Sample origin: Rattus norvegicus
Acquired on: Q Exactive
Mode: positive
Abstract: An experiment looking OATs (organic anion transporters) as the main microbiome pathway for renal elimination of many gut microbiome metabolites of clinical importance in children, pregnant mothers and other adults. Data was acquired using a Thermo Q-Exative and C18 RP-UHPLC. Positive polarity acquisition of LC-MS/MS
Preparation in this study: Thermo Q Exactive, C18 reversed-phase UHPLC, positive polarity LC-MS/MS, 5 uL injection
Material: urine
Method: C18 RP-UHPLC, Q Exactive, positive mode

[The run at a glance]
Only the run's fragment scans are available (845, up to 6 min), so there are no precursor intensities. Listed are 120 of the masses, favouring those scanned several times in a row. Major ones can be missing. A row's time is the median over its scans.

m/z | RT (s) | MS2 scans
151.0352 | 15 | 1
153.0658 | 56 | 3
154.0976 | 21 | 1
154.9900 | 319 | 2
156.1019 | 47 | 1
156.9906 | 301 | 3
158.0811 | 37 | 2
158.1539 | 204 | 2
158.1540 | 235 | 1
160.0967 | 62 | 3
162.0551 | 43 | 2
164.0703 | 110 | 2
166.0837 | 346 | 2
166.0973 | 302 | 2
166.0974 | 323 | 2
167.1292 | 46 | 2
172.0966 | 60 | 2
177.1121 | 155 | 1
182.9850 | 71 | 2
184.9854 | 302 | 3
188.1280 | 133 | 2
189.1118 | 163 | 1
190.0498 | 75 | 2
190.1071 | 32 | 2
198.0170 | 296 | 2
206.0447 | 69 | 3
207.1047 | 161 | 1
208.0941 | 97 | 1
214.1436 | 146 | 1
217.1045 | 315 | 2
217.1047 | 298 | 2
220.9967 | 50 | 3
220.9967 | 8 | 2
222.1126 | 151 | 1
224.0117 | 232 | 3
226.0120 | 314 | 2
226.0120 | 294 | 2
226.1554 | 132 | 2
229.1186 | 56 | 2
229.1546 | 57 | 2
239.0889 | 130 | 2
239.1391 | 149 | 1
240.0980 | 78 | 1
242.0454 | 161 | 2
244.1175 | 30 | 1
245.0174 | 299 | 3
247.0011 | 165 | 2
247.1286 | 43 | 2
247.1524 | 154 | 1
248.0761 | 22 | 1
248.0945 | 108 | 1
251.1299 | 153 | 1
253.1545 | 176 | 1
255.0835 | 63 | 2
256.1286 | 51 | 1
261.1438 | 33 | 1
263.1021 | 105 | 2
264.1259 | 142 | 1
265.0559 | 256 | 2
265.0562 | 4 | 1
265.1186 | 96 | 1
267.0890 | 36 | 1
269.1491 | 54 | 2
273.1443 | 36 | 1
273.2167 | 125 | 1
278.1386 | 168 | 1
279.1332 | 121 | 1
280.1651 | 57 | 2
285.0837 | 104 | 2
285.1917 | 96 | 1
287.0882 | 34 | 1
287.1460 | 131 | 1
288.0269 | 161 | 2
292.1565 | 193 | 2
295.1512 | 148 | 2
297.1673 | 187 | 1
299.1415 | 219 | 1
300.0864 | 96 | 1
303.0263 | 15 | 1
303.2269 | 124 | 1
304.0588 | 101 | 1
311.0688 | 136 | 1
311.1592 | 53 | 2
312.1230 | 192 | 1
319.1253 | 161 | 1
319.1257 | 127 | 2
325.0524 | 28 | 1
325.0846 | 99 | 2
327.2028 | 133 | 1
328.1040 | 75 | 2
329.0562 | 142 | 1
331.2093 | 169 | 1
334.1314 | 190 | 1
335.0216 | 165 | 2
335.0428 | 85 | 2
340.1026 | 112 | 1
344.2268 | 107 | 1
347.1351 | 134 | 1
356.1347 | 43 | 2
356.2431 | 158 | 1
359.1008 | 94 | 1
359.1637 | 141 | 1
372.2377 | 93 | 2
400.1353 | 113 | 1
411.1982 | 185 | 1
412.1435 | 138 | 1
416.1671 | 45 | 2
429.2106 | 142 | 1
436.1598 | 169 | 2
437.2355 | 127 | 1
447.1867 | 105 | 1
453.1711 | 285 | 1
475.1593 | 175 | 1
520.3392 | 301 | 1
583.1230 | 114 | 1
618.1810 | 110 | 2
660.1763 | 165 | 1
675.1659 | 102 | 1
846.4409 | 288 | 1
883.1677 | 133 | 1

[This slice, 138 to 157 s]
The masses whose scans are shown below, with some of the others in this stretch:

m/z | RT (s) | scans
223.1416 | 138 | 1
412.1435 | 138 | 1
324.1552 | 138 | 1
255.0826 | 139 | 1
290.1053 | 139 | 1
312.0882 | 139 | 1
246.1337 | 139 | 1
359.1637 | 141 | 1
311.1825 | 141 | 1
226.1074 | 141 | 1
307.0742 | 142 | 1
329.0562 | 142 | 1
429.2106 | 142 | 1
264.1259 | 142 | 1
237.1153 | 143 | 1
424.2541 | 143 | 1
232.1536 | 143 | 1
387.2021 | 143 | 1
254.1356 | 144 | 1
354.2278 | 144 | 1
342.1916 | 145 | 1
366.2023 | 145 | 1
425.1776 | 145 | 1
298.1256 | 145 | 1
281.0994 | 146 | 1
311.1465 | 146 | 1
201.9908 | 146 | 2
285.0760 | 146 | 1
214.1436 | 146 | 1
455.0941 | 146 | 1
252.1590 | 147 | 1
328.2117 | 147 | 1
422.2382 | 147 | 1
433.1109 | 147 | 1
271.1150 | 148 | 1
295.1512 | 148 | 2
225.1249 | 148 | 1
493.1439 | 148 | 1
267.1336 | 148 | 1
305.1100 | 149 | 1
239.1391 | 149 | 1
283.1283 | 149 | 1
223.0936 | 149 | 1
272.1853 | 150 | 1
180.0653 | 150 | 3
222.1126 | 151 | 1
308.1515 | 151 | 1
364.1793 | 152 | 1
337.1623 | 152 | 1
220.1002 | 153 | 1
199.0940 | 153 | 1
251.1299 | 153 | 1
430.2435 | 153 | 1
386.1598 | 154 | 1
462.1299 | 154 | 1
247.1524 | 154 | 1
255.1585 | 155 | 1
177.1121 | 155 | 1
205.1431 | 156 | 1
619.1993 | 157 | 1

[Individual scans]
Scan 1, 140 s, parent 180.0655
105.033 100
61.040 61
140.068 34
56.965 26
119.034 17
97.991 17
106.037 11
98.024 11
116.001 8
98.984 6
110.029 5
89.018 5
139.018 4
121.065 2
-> [M+H]+ of C9H9NO3, probably Hippuric acid, O=C(O)CNC(=O)c1ccccc1. Some main peaks are unassigned, so the spectrum may be mixed.

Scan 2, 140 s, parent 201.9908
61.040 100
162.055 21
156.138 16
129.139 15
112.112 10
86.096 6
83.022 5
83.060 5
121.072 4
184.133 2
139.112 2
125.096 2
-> No formula scored well. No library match.

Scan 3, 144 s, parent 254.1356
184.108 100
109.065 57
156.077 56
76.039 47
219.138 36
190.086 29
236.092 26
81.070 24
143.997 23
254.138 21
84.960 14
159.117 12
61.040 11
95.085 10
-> Composition C11H21NNaO4+; not identified further. Another ion of the same compound would help confirm this.

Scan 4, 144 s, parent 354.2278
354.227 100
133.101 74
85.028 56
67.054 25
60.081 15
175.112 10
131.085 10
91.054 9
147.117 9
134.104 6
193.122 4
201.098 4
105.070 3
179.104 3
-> acylcarnitine; CAR 12:3;O; C19H31NO5; [M+H]+.
Peak formulas, by exact mass:
  60.081 C3H10N+
  67.054 C5H7+
  85.028 C4H5O2+
  91.054 C7H7+
  105.070 C8H9+
  131.085 C10H11+
  133.101 C10H13+
  147.117 C11H15+
  175.112 C12H15O+ loss of C7H17NO4
  193.122 C12H17O2+ loss of C7H15NO3
  354.227 C19H32NO5+ (precursor)

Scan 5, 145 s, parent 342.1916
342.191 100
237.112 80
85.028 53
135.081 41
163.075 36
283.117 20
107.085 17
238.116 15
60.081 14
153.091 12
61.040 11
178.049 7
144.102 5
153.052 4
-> Lipid: CAR 10:3;O2 (C17H27NO6, [M+H]+).
Peak formulas, by exact mass:
  60.081 C3H10N+
  85.028 C4H5O2+
  107.085 C8H11+
  135.081 C9H11O+
  144.102 C7H14NO2+ loss of C10H14O4
  153.091 C9H13O2+ loss of C8H15NO4
  163.075 C10H11O2+ loss of C7H17NO4
  178.049 C9H8NO3+
  237.112 C13H17O4+ loss of C4H11NO2
  283.117 C14H19O6+ loss of C3H9N
  342.191 C17H28NO6+ (precursor)

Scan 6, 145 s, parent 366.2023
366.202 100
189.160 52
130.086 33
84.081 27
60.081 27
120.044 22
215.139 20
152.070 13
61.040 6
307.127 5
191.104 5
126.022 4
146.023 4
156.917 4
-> Ion formula probably C18H28N3O5+. Confidence 0.61.
Peak formulas, by exact mass:
  60.081 C3H10N+
  84.081 C5H10N+
  120.044 C7H6NO+
  130.086 C6H12NO2+
  152.070 C8H10NO2+
  189.160 C9H21N2O2+ loss of C9H7NO3
  215.139 C10H19N2O3+ loss of C8H9NO2
  366.202 C18H28N3O5+ (precursor)

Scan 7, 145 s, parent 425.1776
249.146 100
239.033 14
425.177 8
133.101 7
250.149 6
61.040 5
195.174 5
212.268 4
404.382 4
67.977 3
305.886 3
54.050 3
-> Likely formula C19H30O9 ([M+Na]+, ion C19H30NaO9+). Another ion of the same compound would help confirm this. Confidence 0.86.
Peak formulas, by exact mass:
  133.101 C10H13+
  195.174 C13H23O+
  249.146 C13H22NaO3+ loss of C6H8O6
  425.177 C19H30NaO9+ (precursor)

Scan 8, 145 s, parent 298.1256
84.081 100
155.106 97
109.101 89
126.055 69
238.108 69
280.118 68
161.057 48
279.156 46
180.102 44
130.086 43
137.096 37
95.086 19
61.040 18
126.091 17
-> Candidate ion formulas, none certain: C12H21NNaO6+ 0.55. The first would be C12H21NO6 as [M+Na]+. Assuming C12H21NNaO6+: assigned ions: 238.108 C12H16NO4+, 180.102 C10H14NO2+, 161.057 C8H10NaO2+, 155.106 C9H15O2+, 137.096 C9H13O+, 130.086 C6H12NO2+, 126.091 C7H12NO+, 126.055 C6H8NO2+, 109.101 C8H13+, 95.086 C7H11+, 84.081 C5H10N+. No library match.

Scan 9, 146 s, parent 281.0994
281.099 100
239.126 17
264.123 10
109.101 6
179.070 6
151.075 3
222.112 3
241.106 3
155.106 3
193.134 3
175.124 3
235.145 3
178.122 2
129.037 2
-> By mass alone: 155.106 C9H15O2+, 109.101 C8H13+. No formula scored well. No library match.

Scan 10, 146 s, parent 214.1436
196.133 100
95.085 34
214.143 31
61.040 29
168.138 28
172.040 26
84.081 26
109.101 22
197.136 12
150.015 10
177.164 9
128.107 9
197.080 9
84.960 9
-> Composition C11H20NO3+; not identified further. Confidence 0.99.
Peak formulas, by exact mass:
  84.081 C5H10N+ loss of C6H10O3
  95.085 C7H11+ loss of C4H9NO3
  109.101 C8H13+ loss of C3H7NO3
  128.107 C7H14NO+ loss of C4H6O2
  168.138 C10H18NO+ loss of CH2O2
  196.133 C11H18NO2+ loss of H2O
  214.143 C11H20NO3+ (precursor)

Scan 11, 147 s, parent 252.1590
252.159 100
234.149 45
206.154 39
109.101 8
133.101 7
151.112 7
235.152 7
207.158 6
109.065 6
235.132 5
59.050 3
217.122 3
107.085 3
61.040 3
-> Likely formula C14H21NO3 ([M+H]+, ion C14H22NO3+). Confidence 0.85.
Structure candidates for C14H21NO3 [M+H]+, most likely first:
  CC(C)CC(NCCc1ccc(O)cc1)C(=O)O 0.10
  8-(5-hydroxy-6-methyl-2-pyridinyl)octanoic acid, Cc1nc(CCCCCCCC(=O)O)ccc1O 0.06
  2-[(2-hydroxy-2-phenylethyl)amino]-4-methylpentanoic acid, CC(C)CC(NCC(O)c1ccccc1)C(=O)O 0.05
  something else 0.79
Peak formulas, by exact mass:
  59.050 C3H7O+ loss of C11H15NO2
  107.085 C8H11+ loss of C6H11NO3
  109.065 C7H9O+ loss of C7H13NO2
  109.101 C8H13+ loss of C6H9NO3
  133.101 C10H13+ loss of C4H9NO3
  151.112 C10H15O+ loss of C4H7NO2
  206.154 C13H20NO+ loss of CH2O2
  217.122 C14H17O2+ loss of H2O + NH3
  234.149 C14H20NO2+ loss of H2O
  235.132 C14H19O3+ loss of NH3
  252.159 C14H22NO3+ (precursor)

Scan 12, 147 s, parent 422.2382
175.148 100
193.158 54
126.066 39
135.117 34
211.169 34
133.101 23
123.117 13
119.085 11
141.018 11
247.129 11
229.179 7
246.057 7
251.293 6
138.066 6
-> Likely formula C19H32O9 ([M+NH4]+, ion C19H36NO9+). Confidence 0.97.
Peak formulas, by exact mass:
  119.085 C9H11+
  123.117 C9H15+
  133.101 C10H13+
  135.117 C10H15+
  141.018 C6H5O4+
  175.148 C13H19+
  193.158 C13H21O+
  211.169 C13H23O2+

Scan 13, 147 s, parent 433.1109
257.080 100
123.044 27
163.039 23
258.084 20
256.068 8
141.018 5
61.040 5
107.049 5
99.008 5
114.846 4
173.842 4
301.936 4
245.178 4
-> Composition C21H21O10+; not identified further. Confidence 1.00. Class: Isoflavonoids.
Peak formulas, by exact mass:
  99.008 C4H3O3+
  107.049 C7H7O+
  123.044 C7H7O2+
  141.018 C6H5O4+
  163.039 C9H7O3+
  257.080 C15H13O4+ loss of C6H8O6

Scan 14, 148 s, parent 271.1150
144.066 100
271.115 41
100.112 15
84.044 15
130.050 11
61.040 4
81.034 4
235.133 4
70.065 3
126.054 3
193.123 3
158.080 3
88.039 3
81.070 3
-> Ion formula probably C11H20NaO6+. The call may need more than this one scan. Some main peaks are unassigned, so the spectrum may be mixed.

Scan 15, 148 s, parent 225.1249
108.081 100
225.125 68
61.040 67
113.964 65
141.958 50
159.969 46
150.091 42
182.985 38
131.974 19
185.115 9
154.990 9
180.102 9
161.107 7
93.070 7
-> By mass alone: 161.107 C10H13N2+, 150.091 C9H12NO+, 108.081 C7H10N+, 93.070 C7H9+. No formula scored well. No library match.

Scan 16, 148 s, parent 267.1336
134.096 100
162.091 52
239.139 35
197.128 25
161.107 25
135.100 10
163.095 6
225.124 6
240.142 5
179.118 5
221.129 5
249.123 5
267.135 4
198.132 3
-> Likely formula C13H18N2O4 ([M+H]+, ion C13H19N2O4+). Confidence 0.91.
Structure candidates for C13H18N2O4 [M+H]+, most likely first:
  CC(=O)NC(CCCCn1cccc1C=O)C(=O)O (in silico) 0.19
  something else 0.81
Peak formulas, by exact mass:
  134.096 C9H12N+ loss of C4H7NO4
  161.107 C10H13N2+ loss of C3H6O4
  162.091 C10H12NO+ loss of C3H7NO3
  179.118 C10H15N2O+ loss of C3H4O3
  197.128 C10H17N2O2+ loss of C3H2O2
  221.129 C12H17N2O2+ loss of CH2O2
  225.124 C11H17N2O3+ loss of C2H2O
  239.139 C12H19N2O3+ loss of CO
  249.123 C13H17N2O3+ loss of H2O
  267.135 C13H19N2O4+ (precursor)

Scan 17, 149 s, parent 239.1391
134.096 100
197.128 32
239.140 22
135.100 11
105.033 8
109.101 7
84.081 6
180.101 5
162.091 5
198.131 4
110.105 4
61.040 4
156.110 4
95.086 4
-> Composition C12H19N2O3+; not identified further. Confidence 1.00. Class: Carboxylic acids and derivatives.
Peak formulas, by exact mass:
  84.081 C5H10N+ loss of C7H9NO3
  105.033 C7H5O+ loss of C5H14N2O2
  109.101 C8H13+ loss of C4H6N2O3
  134.096 C9H12N+ loss of C3H7NO3
  162.091 C10H12NO+ loss of C2H7NO2
  180.101 C10H14NO2+ loss of C2H5NO
  197.128 C10H17N2O2+ loss of C2H2O
  239.140 C12H19N2O3+ (precursor)

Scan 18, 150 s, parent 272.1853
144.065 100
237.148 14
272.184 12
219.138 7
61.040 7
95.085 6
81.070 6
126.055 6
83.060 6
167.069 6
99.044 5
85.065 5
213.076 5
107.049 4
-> Ion formula probably C14H26NO4+. Confidence 0.51.
Peak formulas, by exact mass:
  81.070 C6H9+ loss of C8H17NO4
  85.065 C5H9O+ loss of C9H17NO3
  95.085 C7H11+ loss of C7H15NO4
  99.044 C5H7O2+ loss of C9H19NO2
  107.049 C7H7O+
  126.055 C6H8NO2+ loss of C8H18O2
  144.065 C6H10NO3+ loss of C8H16O
  219.138 C14H19O2+ loss of 2 H2O + NH3
  237.148 C14H21O3+ loss of H2O + NH3
  272.184 C14H26NO4+ (precursor)

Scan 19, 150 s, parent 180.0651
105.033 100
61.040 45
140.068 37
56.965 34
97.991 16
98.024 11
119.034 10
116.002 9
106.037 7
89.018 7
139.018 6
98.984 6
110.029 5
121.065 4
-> [M+H]+ of C9H9NO3; probably Hippuric acid, O=C(O)CNC(=O)c1ccccc1 or a near isomer. Some main peaks are unassigned, so the spectrum may be mixed.

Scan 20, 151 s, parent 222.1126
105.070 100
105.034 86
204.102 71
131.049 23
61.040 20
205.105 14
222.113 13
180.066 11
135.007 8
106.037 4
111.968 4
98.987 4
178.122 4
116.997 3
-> Likely formula C12H15NO3 ([M+H]+, ion C12H16NO3+). Confidence 0.97.
Peak formulas, by exact mass:
  105.034 C7H5O+ loss of C5H11NO2
  105.070 C8H9+ loss of C4H7NO3
  131.049 C9H7O+ loss of C3H9NO2
  180.066 C9H10NO3+ loss of C3H6
  204.102 C12H14NO2+ loss of H2O
  222.113 C12H16NO3+ (precursor)

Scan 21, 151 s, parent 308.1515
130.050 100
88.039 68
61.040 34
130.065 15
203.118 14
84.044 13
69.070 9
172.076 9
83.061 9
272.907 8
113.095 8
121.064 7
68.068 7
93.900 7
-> By mass alone: 130.065 C9H8N+, 130.050 C5H8NO3+, 88.039 C3H6NO2+, 84.044 C4H6NO+, 83.061 C4H7N2+, 69.070 C5H9+. Possible markers: 130.065 (indole methylene). No formula scored well. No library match.

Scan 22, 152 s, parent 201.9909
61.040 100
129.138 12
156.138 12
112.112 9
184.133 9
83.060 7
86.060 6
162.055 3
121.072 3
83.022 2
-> No formula scored well. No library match.

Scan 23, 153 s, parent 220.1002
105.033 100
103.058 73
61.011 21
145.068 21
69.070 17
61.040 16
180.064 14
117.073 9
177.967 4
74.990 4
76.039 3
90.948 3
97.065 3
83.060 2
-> Composition C9H18NO3S+; not identified further. Confidence 0.98.
Peak formulas, by exact mass:
  61.011 C2H5S+ loss of C7H13NO3
  69.070 C5H9+ loss of C4H9NO3S
  103.058 C5H11S+ loss of C4H7NO3
  105.033 C7H5O+
  117.073 C6H13S+ loss of C3H5NO3
  145.068 C7H13OS+ loss of C2H5NO2

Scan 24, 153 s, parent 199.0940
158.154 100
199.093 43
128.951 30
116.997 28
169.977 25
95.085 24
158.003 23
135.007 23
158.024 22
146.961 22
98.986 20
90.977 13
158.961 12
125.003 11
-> Composition C8H16NaO4+; not identified further. Another ion of the same compound would help confirm this. Some main peaks are unassigned, so the spectrum may be mixed.

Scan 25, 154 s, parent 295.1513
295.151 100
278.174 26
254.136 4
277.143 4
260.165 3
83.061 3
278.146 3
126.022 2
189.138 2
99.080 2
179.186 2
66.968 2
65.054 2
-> Composition C14H24NaO5+; not identified further. Another ion of the same compound would help confirm this.

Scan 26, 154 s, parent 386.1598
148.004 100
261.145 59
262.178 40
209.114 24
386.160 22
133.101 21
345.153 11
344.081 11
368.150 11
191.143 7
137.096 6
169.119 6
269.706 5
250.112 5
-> Likely formula C16H29NO6S ([M+Na]+, ion C16H29NNaO6S+). Confidence 0.94.
Peak formulas, by exact mass:
  133.101 C10H13+
  137.096 C9H13O+
  169.119 C8H18NaO2+
  191.143 C13H19O+
  209.114 C10H18NaO3+ loss of C6H11NO3S
  261.145 C14H22NaO3+ loss of C2H7NO3S
  262.178 C14H25NNaO2+ loss of C2H4O4S
  368.150 C16H27NNaO5S+ loss of H2O
  386.160 C16H29NNaO6S+ (precursor)

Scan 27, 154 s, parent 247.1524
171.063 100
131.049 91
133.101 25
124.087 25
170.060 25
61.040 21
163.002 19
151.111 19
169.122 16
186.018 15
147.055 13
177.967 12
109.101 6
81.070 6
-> By mass alone: 169.122 C10H17O2+, 133.101 C10H13+, 124.087 C6H10N3+, 109.101 C8H13+, 81.070 C6H9+. No formula scored well. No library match.

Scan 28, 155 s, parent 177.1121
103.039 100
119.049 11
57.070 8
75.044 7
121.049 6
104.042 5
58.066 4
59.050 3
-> [M+H]+ of C8H16O4, probably (2-butoxyethoxy)acetic acid, CCCCOCCOCC(=O)O. Confidence 0.71.
Structure candidates for C8H16O4 [M+H]+, most likely first:
  (2-butoxyethoxy)acetic acid, CCCCOCCOCC(=O)O 0.71
  something else 0.29
Peak formulas, by exact mass:
  57.070 C4H9+ (*CCCC)
  75.044 C3H7O2+ loss of C5H10O2
  103.039 C4H7O3+ (*CCOCC(=O)O)
  121.049 C4H9O4+ (*OCCOCC(=O)O)

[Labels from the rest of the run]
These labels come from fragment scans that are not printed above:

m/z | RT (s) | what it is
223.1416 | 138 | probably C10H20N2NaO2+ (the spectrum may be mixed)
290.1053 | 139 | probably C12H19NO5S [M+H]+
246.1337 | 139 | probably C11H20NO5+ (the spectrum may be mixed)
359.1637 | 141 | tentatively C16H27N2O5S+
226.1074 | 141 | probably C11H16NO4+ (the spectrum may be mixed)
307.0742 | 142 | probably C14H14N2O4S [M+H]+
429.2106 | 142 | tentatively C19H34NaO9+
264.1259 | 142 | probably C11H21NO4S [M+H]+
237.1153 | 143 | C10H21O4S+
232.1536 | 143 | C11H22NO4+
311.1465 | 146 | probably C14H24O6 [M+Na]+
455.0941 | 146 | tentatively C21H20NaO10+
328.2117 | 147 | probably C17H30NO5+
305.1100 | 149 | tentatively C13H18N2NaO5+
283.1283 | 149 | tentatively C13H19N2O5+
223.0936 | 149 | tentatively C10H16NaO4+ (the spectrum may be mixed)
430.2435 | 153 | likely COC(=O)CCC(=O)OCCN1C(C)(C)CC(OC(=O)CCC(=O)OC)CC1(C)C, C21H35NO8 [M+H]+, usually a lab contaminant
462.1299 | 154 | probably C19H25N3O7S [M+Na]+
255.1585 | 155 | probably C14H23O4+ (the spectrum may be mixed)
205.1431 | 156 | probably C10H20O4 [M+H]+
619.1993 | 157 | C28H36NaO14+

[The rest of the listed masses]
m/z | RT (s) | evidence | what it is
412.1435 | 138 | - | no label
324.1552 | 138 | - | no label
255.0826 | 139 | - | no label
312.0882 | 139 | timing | probably [M+Na]+ of the molecule that gives 290.1053 (C12H19NO5S)
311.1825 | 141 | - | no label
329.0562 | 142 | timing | probably [M+Na]+ of the molecule that gives 307.0742 (C14H14N2O4S)
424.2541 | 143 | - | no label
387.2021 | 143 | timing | probably [M+H-H2O]+ of the molecule that gives 422.2382 (C19H32O9)
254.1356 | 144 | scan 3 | probably C11H21NNaO4+
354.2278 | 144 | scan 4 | CAR 12:3;O, C19H31NO5 [M+H]+
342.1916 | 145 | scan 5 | CAR 10:3;O2, C17H27NO6 [M+H]+
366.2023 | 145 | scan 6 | tentatively C18H28N3O5+
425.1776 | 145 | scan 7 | probably C19H30O9 [M+Na]+
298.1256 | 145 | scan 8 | no label
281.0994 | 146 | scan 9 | no label
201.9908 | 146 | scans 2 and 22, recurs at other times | no label (perhaps background, or a peak's tail)
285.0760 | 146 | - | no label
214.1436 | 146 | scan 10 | C11H20NO3+
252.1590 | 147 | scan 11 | probably C14H21NO3 [M+H]+
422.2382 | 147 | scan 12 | probably C19H32O9 [M+NH4]+
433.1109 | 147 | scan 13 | C21H21O10+
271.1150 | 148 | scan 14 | tentatively C11H20NaO6+ (the spectrum may be mixed)
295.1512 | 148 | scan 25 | probably C14H24NaO5+
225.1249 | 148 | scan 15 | no label
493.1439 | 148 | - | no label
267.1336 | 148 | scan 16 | probably C13H18N2O4 [M+H]+
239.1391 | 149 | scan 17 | C12H19N2O3+
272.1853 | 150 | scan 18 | tentatively C14H26NO4+
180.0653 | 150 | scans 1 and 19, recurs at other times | likely Hippuric acid, C9H9NO3 [M+H]+ (the spectrum may be mixed) (perhaps background, or a peak's tail)
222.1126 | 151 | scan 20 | probably C12H15NO3 [M+H]+
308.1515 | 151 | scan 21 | no label
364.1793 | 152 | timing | probably [M+H]+ of the molecule that gives 386.1598 (C16H29NO6S)
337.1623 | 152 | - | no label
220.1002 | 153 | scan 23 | C9H18NO3S+
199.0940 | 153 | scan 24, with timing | probably [M+Na]+ of the molecule that gives 177.1121 (likely (2-butoxyethoxy)acetic acid), usually a lab contaminant
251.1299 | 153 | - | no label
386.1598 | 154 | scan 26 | probably C16H29NO6S [M+Na]+
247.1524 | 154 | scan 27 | no label
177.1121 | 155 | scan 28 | likely (2-butoxyethoxy)acetic acid, C8H16O4 [M+H]+, usually a lab contaminant

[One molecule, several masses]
- At 139 s, 2 masses probably come from one molecule, C12H19NO5S: 290.1053 [M+H]+ and 312.0882 [M+Na]+.
- At 142 s, 2 masses probably come from one molecule, C14H14N2O4S: 307.0742 [M+H]+ and 329.0562 [M+Na]+.
- At 147 s, 2 masses probably come from one molecule, C19H32O9: 422.2382 [M+NH4]+ and 387.2021 [M+H-H2O]+.
- At 154 s, 2 masses probably come from one molecule, C16H29NO6S: 386.1598 [M+Na]+ and 364.1793 [M+H]+.
- At 155 s, 2 masses probably come from one molecule, likely (2-butoxyethoxy)acetic acid (C8H16O4), usually a lab contaminant: 177.1121 [M+H]+ and 199.0940 [M+Na]+.